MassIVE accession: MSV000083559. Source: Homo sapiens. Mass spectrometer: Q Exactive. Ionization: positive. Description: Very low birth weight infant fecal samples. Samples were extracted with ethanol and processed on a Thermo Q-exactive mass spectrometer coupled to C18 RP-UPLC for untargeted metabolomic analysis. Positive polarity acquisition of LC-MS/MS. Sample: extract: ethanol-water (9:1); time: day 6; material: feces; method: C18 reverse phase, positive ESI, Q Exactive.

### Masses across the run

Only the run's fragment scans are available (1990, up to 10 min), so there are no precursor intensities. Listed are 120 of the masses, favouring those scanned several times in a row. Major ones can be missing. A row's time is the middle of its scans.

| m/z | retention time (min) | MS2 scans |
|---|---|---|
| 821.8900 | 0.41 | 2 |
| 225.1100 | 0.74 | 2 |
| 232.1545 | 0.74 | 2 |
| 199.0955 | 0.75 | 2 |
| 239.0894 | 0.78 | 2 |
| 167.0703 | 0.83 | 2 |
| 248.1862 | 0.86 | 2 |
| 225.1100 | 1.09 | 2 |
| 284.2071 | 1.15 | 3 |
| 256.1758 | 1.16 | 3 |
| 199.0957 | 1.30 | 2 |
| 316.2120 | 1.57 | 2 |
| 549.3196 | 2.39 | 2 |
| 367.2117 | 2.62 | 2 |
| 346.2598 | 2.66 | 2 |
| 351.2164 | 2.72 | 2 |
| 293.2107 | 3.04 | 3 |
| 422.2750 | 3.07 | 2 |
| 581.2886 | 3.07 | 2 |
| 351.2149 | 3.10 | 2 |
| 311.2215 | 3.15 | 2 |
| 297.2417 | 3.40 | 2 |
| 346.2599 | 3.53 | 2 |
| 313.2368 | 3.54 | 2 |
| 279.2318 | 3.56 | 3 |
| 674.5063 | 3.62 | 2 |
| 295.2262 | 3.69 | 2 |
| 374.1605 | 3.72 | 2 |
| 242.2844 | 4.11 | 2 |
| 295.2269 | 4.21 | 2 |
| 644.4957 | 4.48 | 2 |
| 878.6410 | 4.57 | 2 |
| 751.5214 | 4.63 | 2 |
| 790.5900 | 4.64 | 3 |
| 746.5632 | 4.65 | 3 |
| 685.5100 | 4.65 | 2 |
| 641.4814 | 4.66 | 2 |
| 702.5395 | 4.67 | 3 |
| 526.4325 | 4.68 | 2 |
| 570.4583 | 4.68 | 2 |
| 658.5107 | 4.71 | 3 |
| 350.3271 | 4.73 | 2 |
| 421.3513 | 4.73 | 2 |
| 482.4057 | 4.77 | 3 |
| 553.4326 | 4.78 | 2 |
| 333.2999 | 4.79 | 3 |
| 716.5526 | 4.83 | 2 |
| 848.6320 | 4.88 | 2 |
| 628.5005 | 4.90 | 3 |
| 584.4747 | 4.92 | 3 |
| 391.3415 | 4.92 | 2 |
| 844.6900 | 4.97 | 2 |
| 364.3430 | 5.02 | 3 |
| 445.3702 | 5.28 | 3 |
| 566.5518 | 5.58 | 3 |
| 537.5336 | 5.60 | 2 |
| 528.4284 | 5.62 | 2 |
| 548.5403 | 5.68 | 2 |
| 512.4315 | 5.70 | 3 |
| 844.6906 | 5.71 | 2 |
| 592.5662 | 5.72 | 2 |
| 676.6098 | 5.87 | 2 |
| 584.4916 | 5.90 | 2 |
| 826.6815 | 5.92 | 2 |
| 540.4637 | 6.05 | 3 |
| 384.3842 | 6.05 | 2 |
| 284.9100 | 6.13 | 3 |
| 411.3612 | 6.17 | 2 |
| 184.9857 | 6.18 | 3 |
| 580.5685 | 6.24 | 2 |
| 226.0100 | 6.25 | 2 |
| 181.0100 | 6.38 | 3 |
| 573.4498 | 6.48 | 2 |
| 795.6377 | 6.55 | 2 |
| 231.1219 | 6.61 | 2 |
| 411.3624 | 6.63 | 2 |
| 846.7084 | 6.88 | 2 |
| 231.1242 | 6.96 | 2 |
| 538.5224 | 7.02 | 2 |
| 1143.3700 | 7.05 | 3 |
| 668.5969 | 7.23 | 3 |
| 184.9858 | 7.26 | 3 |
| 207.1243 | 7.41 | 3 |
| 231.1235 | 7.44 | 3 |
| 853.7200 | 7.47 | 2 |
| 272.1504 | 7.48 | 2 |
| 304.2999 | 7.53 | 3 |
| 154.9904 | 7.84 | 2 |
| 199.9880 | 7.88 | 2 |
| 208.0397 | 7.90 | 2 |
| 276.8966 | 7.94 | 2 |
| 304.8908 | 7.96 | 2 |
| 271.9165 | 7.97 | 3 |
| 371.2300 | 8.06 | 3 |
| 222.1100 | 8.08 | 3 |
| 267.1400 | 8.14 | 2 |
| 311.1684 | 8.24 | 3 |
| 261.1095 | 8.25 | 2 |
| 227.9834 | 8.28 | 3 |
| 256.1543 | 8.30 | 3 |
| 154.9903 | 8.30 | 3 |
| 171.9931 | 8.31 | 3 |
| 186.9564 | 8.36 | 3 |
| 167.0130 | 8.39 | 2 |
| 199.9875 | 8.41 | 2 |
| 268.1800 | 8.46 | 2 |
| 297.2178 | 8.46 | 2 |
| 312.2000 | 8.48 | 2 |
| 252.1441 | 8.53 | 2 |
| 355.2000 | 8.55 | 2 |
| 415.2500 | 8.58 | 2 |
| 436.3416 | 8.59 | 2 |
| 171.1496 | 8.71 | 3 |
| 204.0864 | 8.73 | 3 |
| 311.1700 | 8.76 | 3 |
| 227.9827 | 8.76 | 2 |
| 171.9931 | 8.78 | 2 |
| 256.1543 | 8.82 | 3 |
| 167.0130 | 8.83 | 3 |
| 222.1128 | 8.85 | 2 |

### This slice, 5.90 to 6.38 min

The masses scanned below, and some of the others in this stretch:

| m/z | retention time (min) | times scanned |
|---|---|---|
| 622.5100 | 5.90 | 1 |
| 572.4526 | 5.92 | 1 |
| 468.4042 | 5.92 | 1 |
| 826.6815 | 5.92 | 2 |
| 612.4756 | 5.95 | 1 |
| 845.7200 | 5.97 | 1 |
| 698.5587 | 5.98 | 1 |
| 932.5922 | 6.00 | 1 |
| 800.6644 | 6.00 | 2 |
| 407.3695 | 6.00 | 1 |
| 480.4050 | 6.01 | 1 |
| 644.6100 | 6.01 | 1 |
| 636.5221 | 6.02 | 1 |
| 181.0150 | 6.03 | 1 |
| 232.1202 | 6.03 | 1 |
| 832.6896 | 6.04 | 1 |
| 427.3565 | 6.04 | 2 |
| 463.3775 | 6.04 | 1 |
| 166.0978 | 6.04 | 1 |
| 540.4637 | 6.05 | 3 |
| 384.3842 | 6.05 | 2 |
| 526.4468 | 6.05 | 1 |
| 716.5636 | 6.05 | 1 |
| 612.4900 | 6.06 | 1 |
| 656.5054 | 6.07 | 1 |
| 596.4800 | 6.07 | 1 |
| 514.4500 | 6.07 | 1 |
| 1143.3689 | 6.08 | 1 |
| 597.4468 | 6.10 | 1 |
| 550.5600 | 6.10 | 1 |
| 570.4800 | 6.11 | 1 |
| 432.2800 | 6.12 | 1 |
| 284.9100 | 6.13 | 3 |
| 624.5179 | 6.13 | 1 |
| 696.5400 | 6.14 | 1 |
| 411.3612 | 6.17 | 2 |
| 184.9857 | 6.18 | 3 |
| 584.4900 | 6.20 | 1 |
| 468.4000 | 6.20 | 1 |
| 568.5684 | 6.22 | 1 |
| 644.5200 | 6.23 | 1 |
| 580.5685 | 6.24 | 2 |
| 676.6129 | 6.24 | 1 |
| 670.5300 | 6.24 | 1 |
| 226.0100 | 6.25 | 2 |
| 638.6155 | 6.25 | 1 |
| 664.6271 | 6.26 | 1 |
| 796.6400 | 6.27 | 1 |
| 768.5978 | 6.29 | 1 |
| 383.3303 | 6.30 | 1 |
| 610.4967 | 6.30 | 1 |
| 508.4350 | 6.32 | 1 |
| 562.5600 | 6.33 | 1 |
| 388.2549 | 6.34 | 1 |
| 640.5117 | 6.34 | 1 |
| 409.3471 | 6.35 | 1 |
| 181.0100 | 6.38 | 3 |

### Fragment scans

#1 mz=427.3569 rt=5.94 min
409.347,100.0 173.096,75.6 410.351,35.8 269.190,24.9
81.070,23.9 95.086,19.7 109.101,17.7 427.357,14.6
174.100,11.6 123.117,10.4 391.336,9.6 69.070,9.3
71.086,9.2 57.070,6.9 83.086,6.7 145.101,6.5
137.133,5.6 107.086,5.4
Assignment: C29H47O2+; most likely C29H46O2 as [M+H]+. No structure assigned. Estimated probability 0.86. Likely class: Steroids and steroid derivatives.
Annotated peaks: 57.070: C4H9+ | 69.070: C5H9+ | 71.086: C5H11+ | 81.070: C6H9+ | 83.086: C6H11+ | 95.086: C7H11+ | 107.086: C8H11+ | 109.101: C8H13+ | 123.117: C9H15+ | 137.133: C10H17+ | 145.101: C11H13+ | 173.096: C12H13O+ | 269.190: C19H25O+ | 391.336: C29H43+ (loss of 2 H2O) | 409.347: C29H45O+ (loss of H2O) | 427.357: C29H47O2+ precursor

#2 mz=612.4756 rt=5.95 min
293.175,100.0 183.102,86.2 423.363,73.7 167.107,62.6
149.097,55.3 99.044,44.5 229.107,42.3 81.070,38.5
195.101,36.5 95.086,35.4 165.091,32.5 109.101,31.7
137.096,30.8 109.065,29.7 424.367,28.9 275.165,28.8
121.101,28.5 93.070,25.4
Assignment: Fragments with one fitting formula: 121.101 C9H13+, 109.101 C8H13+, 95.086 C7H11+, 93.070 C7H9+, 81.070 C6H9+. No confident formula. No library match.

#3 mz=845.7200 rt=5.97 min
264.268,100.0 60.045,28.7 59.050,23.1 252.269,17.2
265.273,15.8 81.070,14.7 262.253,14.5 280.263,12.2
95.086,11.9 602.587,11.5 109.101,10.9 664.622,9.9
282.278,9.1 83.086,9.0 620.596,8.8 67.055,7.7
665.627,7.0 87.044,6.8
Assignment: Tentatively the lipid HexCer 42:1;O3 (C48H93NO9, [M+NH4]+). Estimated probability 0.64.
Annotated peaks: 59.050: C3H7O+ | 60.045: C2H6NO+ | 67.055: C5H7+ | 81.070: C6H9+ | 83.086: C6H11+ | 87.044: C4H7O2+ | 95.086: C7H11+ | 109.101: C8H13+ | 252.269: C17H34N+ | 262.253: C18H32N+ | 264.268: C18H34N+ | 280.263: C18H34NO+ | 282.278: C18H36NO+ | 620.596: C40H78NO3+ | 664.622: C42H82NO4+ | 665.627: C46H81O2+

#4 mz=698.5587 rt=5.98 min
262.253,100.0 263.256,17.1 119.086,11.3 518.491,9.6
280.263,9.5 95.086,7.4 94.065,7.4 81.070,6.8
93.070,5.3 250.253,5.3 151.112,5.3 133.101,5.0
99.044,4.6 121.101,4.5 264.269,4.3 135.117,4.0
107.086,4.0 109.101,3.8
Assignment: Tentatively the lipid HexCer 34:2;O2 (C40H75NO8, [M+H]+). Estimated probability 0.66.
Annotated peaks: 81.070: C6H9+ | 93.070: C7H9+ | 94.065: C6H8N+ | 95.086: C7H11+ | 99.044: C5H7O2+ | 119.086: C9H11+ | 121.101: C9H13+ | 133.101: C10H13+ | 135.117: C10H15+ | 151.112: C10H15O+ | 250.253: C17H32N+ | 262.253: C18H32N+ | 264.269: C18H34N+ | 280.263: C18H34NO+ | 518.491: C34H64NO2+

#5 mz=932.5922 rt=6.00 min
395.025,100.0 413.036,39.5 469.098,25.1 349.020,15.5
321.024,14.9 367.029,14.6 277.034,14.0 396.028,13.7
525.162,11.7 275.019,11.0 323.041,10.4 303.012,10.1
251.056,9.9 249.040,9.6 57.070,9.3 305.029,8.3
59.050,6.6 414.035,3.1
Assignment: Fragments with one fitting formula: 59.050 C3H7O+, 57.070 C4H9+. No confident formula. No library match.

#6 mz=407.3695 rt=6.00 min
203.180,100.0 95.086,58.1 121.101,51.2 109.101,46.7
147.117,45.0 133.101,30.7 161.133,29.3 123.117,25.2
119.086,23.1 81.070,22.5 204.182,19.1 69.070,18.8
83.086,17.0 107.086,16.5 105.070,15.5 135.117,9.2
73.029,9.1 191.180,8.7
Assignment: Fragments with one fitting formula: 161.133 C12H17+, 147.117 C11H15+, 135.117 C10H15+, 133.101 C10H13+, 123.117 C9H15+, 121.101 C9H13+, 119.086 C9H11+, 109.101 C8H13+, 107.086 C8H11+, 105.070 C8H9+, 95.086 C7H11+, 83.086 C6H11+, 81.070 C6H9+, 73.029 C3H5O2+, 69.070 C5H9+. Formula candidates: C30H47+ 0.16. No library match.

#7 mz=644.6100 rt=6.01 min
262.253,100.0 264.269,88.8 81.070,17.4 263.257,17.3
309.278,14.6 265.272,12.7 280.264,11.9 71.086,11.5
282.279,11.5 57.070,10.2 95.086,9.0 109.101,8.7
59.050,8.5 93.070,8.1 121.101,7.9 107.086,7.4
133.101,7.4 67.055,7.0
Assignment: Fragments with one fitting formula: 133.101 C10H13+, 121.101 C9H13+, 109.101 C8H13+, 107.086 C8H11+, 95.086 C7H11+, 93.070 C7H9+, 81.070 C6H9+, 71.086 C5H11+, 67.055 C5H7+, 59.050 C3H7O+, 57.070 C4H9+. No confident formula. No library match.

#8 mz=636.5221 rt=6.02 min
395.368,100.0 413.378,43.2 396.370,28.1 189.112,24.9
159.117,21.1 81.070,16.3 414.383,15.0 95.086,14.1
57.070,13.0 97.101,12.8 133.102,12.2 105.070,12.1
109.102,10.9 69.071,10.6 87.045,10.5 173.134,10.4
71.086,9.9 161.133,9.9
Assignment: Best ion formula, uncertain: C38H70NO6+. Estimated probability 0.81.
Annotated peaks: 57.070: C4H9+ | 69.071: C5H9+ | 71.086: C5H11+ | 81.070: C6H9+ | 87.045: C4H7O2+ | 95.086: C7H11+ | 97.101: C7H13+ | 105.070: C8H9+ | 109.102: C8H13+ | 133.102: C10H13+ | 159.117: C12H15+ | 161.133: C12H17+ | 173.134: C13H17+ | 189.112: C9H17O4+ | 413.378: C29H49O+

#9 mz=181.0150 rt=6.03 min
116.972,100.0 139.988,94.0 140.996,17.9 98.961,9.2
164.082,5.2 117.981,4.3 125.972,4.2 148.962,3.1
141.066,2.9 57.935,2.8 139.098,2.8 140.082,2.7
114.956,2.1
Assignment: Likely inorganic or metal-containing ion. Estimated probability 0.80.

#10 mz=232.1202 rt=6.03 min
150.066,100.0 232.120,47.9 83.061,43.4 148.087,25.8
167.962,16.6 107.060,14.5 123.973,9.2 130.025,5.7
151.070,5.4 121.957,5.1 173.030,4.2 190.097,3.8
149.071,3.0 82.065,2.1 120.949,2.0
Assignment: C11H14N5O+; most likely C11H13N5O as [M+H]+. No structure assigned. Estimated probability 0.84.
Annotated peaks: 83.061: C4H7N2+ | 107.060: C6H7N2+ | 148.087: C8H10N3+ (loss of C3H4N2O) | 150.066: C7H8N3O+ (loss of C4H6N2) | 232.120: C11H14N5O+ precursor

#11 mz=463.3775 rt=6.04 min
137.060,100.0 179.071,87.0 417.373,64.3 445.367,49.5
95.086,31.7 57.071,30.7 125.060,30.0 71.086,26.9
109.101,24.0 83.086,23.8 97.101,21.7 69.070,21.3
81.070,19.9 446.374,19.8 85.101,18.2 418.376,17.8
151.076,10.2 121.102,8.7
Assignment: C29H51O4+; most likely C29H50O4 as [M+H]+. No structure assigned. Estimated probability 0.72.
Possible structures for C29H50O4 [M+H]+ (probability): Alpha-Tocospiro A, CC(=O)C1(O)C(C)=C(C)C(=O)C12CCC(C)(CCCC(C)CCCC(C)CCCC(C)C)O2, p=0.24 | CC(=O)C12OC(C)(CCCC(C)CCCC(C)CCCC(C)C)CCC1(O)C(=O)C(C)=C2C, p=0.12 | CC1=C(C)C(=O)C2(CCC(C)(O)CCCC(C)CCCC(C)CCCC(C)C)OC2(C)C1=O, p=0.10 | CC1=C(CCC(C)(O)CCCC(C)CCCC(C)CCCC(C)C)C(=O)C2(C)OC2(C)C1=O, p=0.08 | other, p=0.46
Annotated peaks: 57.071: C4H9+ | 69.070: C5H9+ | 71.086: C5H11+ | 81.070: C6H9+ | 83.086: C6H11+ | 85.101: C6H13+ | 95.086: C7H11+ | 97.101: C7H13+ | 109.101: C8H13+ | 121.102: C9H13+ | 125.060: C7H9O2+ | 137.060: C8H9O2+ | 151.076: C9H11O2+ | 179.071: C10H11O3+ | 417.373: C28H49O2+ (loss of CH2O2) | 445.367: C29H49O3+ (loss of H2O) | 446.374: C29H50O3+•

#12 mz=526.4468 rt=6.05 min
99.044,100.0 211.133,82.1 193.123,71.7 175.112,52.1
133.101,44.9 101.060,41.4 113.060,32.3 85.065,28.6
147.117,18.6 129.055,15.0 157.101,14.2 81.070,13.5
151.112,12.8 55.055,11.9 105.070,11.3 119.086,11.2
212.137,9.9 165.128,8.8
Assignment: Formula candidates: C31H60NO5+ 0.75. Under C31H60NO5+: assigned product ions: 211.133 C12H19O3+, 193.123 C12H17O2+, 175.112 C12H15O+, 165.128 C11H17O+, 157.101 C12H13+, 151.112 C10H15O+, 147.117 C11H15+, 133.101 C10H13+, 129.055 C6H9O3+, 119.086 C9H11+, 113.060 C6H9O2+, 105.070 C8H9+, 101.060 C5H9O2+, 99.044 C5H7O2+, 85.065 C5H9O+, 81.070 C6H9+, 55.055 C4H7+. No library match.

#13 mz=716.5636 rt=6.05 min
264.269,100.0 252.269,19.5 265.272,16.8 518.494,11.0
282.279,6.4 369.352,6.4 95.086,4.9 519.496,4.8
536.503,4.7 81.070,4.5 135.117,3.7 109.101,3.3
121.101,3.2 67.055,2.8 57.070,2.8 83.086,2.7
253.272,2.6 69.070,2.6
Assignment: Likely the lipid HexCer 34:1;O3 (C40H77NO9, [M+H]+). Estimated probability 0.73.
Annotated peaks: 81.070: C6H9+ | 95.086: C7H11+ | 252.269: C17H34N+ | 264.269: C18H34N+ | 282.279: C18H36NO+ | 369.352: C27H45+ | 518.494: C34H64NO2+ | 536.503: C34H66NO3+

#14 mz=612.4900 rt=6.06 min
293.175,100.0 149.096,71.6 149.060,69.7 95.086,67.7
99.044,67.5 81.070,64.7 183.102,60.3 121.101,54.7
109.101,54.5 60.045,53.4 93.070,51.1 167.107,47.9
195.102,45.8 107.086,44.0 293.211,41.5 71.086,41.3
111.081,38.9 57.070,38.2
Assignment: Fragments with one fitting formula: 121.101 C9H13+, 109.101 C8H13+, 107.086 C8H11+, 95.086 C7H11+, 93.070 C7H9+, 81.070 C6H9+, 71.086 C5H11+, 60.045 C2H6NO+, 57.070 C4H9+. No confident formula. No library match.

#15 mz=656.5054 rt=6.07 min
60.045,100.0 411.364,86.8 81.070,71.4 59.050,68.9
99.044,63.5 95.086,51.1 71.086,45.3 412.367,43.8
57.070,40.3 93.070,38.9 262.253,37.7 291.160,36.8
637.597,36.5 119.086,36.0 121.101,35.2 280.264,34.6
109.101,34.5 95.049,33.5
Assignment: Best ion formula, uncertain: C37H70NO8+. This scan alone may not settle the call. Estimated probability 0.53.
Annotated peaks: 57.070: C4H9+ | 59.050: C3H7O+ | 71.086: C5H11+ | 81.070: C6H9+ | 93.070: C7H9+ | 95.049: C6H7O+ | 95.086: C7H11+ | 99.044: C5H7O2+ | 109.101: C8H13+ | 119.086: C9H11+ | 121.101: C9H13+ | 262.253: C18H32N+ | 280.264: C18H34NO+ | 291.160: C17H23O4+

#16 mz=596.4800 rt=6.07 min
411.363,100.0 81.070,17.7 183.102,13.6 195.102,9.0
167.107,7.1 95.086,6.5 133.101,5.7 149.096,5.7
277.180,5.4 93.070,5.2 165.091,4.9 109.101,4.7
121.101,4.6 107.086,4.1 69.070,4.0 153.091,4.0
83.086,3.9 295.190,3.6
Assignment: Fragments with one fitting formula: 133.101 C10H13+, 95.086 C7H11+, 93.070 C7H9+, 81.070 C6H9+. Formula candidates: C35H67NO4P+ 0.17. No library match.

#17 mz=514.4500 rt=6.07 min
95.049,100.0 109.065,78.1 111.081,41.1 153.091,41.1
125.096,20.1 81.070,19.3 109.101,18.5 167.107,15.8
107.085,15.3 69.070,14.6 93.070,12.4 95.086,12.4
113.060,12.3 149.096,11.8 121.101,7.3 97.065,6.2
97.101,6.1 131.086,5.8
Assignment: Fragments with one fitting formula: 131.086 C10H11+, 121.101 C9H13+, 109.101 C8H13+, 107.085 C8H11+, 97.101 C7H13+, 95.086 C7H11+, 93.070 C7H9+, 81.070 C6H9+, 69.070 C5H9+. Formula candidates: C30H60NO5+ 0.36. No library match.

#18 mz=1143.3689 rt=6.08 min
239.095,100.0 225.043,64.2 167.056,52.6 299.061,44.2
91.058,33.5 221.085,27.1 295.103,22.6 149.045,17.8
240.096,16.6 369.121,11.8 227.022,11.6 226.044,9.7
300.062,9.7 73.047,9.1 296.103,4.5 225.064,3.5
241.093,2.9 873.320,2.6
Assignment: Likely siloxane background ion. Estimated probability 0.95.

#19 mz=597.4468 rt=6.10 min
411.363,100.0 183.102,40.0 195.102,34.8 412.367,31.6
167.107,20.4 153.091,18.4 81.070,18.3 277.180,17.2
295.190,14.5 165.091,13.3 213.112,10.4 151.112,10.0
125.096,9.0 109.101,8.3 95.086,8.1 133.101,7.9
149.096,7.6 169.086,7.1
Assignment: Fragments with one fitting formula: 133.101 C10H13+, 109.101 C8H13+, 95.086 C7H11+, 81.070 C6H9+. No confident formula. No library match.

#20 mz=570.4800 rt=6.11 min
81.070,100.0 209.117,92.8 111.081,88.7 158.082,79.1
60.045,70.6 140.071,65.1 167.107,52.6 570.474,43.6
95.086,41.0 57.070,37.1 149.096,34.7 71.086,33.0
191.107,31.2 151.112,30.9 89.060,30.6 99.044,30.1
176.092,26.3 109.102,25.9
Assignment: Fragments with one fitting formula: 109.102 C8H13+, 95.086 C7H11+, 89.060 C4H9O2+, 81.070 C6H9+, 71.086 C5H11+, 60.045 C2H6NO+, 57.070 C4H9+. No confident formula. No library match.

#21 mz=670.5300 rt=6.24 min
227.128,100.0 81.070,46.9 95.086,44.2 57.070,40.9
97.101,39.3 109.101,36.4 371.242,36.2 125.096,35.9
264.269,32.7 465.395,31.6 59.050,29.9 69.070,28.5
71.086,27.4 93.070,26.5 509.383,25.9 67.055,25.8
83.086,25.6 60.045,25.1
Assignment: Fragments with one fitting formula: 109.101 C8H13+, 97.101 C7H13+, 95.086 C7H11+, 93.070 C7H9+, 83.086 C6H11+, 81.070 C6H9+, 71.086 C5H11+, 69.070 C5H9+, 67.055 C5H7+, 60.045 C2H6NO+, 59.050 C3H7O+, 57.070 C4H9+. Formula candidates: C38H72NO8+ 0.09. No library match.

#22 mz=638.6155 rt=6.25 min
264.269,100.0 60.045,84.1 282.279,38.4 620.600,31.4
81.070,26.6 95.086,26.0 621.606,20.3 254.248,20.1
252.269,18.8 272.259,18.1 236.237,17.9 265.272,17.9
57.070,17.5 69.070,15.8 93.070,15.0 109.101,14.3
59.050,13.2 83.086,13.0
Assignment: Fragments with one fitting formula: 109.101 C8H13+, 95.086 C7H11+, 93.070 C7H9+, 83.086 C6H11+, 81.070 C6H9+, 69.070 C5H9+, 60.045 C2H6NO+, 59.050 C3H7O+, 57.070 C4H9+. No confident formula. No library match.

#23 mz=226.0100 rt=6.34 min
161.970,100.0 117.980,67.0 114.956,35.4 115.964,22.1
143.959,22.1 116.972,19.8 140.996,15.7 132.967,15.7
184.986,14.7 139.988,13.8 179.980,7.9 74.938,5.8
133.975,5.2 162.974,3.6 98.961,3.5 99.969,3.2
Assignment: Likely inorganic or metal-containing ion. Estimated probability 0.80.

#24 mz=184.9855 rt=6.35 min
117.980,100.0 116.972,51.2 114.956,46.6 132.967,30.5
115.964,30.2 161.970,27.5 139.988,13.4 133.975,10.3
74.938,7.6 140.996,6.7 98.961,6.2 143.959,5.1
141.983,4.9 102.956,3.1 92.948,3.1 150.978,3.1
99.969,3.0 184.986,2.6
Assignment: Likely inorganic or metal-containing ion. Estimated probability 0.80.

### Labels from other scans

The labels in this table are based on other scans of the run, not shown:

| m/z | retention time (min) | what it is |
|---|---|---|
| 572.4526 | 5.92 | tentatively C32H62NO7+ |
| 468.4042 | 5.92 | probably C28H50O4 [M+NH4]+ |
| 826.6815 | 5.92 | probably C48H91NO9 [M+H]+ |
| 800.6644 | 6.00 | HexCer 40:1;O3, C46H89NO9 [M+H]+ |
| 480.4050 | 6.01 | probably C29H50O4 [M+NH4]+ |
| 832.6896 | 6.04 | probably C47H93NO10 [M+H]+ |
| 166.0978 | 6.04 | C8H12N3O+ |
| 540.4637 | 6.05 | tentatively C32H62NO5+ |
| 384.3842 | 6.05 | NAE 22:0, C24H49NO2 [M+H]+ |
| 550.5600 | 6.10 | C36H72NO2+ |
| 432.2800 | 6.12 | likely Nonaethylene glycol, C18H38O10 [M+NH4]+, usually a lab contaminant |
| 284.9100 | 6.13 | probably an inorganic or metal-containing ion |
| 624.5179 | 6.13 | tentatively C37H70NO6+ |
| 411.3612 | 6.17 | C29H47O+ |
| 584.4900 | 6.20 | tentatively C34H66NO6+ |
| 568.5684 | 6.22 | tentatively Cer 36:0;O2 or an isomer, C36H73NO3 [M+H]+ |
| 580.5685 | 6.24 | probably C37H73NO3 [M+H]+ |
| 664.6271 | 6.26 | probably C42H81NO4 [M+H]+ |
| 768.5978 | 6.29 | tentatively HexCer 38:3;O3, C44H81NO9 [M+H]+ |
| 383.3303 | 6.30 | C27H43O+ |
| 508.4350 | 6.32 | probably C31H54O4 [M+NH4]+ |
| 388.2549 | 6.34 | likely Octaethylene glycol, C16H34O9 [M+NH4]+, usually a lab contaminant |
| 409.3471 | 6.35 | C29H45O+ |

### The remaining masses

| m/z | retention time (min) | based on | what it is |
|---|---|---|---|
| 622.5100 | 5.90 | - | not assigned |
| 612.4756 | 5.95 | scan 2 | not assigned |
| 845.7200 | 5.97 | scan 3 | tentatively HexCer 42:1;O3, C48H93NO9 [M+NH4]+ |
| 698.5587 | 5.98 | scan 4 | tentatively HexCer 34:2;O2, C40H75NO8 [M+H]+ |
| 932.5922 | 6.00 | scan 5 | not assigned |
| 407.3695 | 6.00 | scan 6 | not assigned |
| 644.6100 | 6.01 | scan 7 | not assigned |
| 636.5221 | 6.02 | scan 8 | tentatively C38H70NO6+ |
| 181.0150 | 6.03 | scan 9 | probably an inorganic or metal-containing ion |
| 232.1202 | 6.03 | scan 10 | probably C11H13N5O [M+H]+ |
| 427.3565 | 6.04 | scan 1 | probably C29H46O2 [M+H]+ |
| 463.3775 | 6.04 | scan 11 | probably C29H50O4 [M+H]+ |
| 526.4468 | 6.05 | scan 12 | not assigned |
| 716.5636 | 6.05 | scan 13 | likely HexCer 34:1;O3, C40H77NO9 [M+H]+ |
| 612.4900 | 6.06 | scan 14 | not assigned |
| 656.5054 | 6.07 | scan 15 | tentatively C37H70NO8+ |
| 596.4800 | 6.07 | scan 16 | not assigned |
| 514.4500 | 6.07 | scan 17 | not assigned |
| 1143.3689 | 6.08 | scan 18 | probably a siloxane background ion |
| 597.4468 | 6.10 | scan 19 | not assigned |
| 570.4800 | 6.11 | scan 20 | not assigned |
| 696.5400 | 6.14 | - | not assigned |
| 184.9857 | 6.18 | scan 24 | probably an inorganic or metal-containing ion |
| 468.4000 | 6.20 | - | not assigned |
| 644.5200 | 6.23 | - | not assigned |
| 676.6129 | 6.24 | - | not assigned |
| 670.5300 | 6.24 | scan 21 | not assigned |
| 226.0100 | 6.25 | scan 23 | probably an inorganic or metal-containing ion |
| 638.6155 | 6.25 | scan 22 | not assigned |
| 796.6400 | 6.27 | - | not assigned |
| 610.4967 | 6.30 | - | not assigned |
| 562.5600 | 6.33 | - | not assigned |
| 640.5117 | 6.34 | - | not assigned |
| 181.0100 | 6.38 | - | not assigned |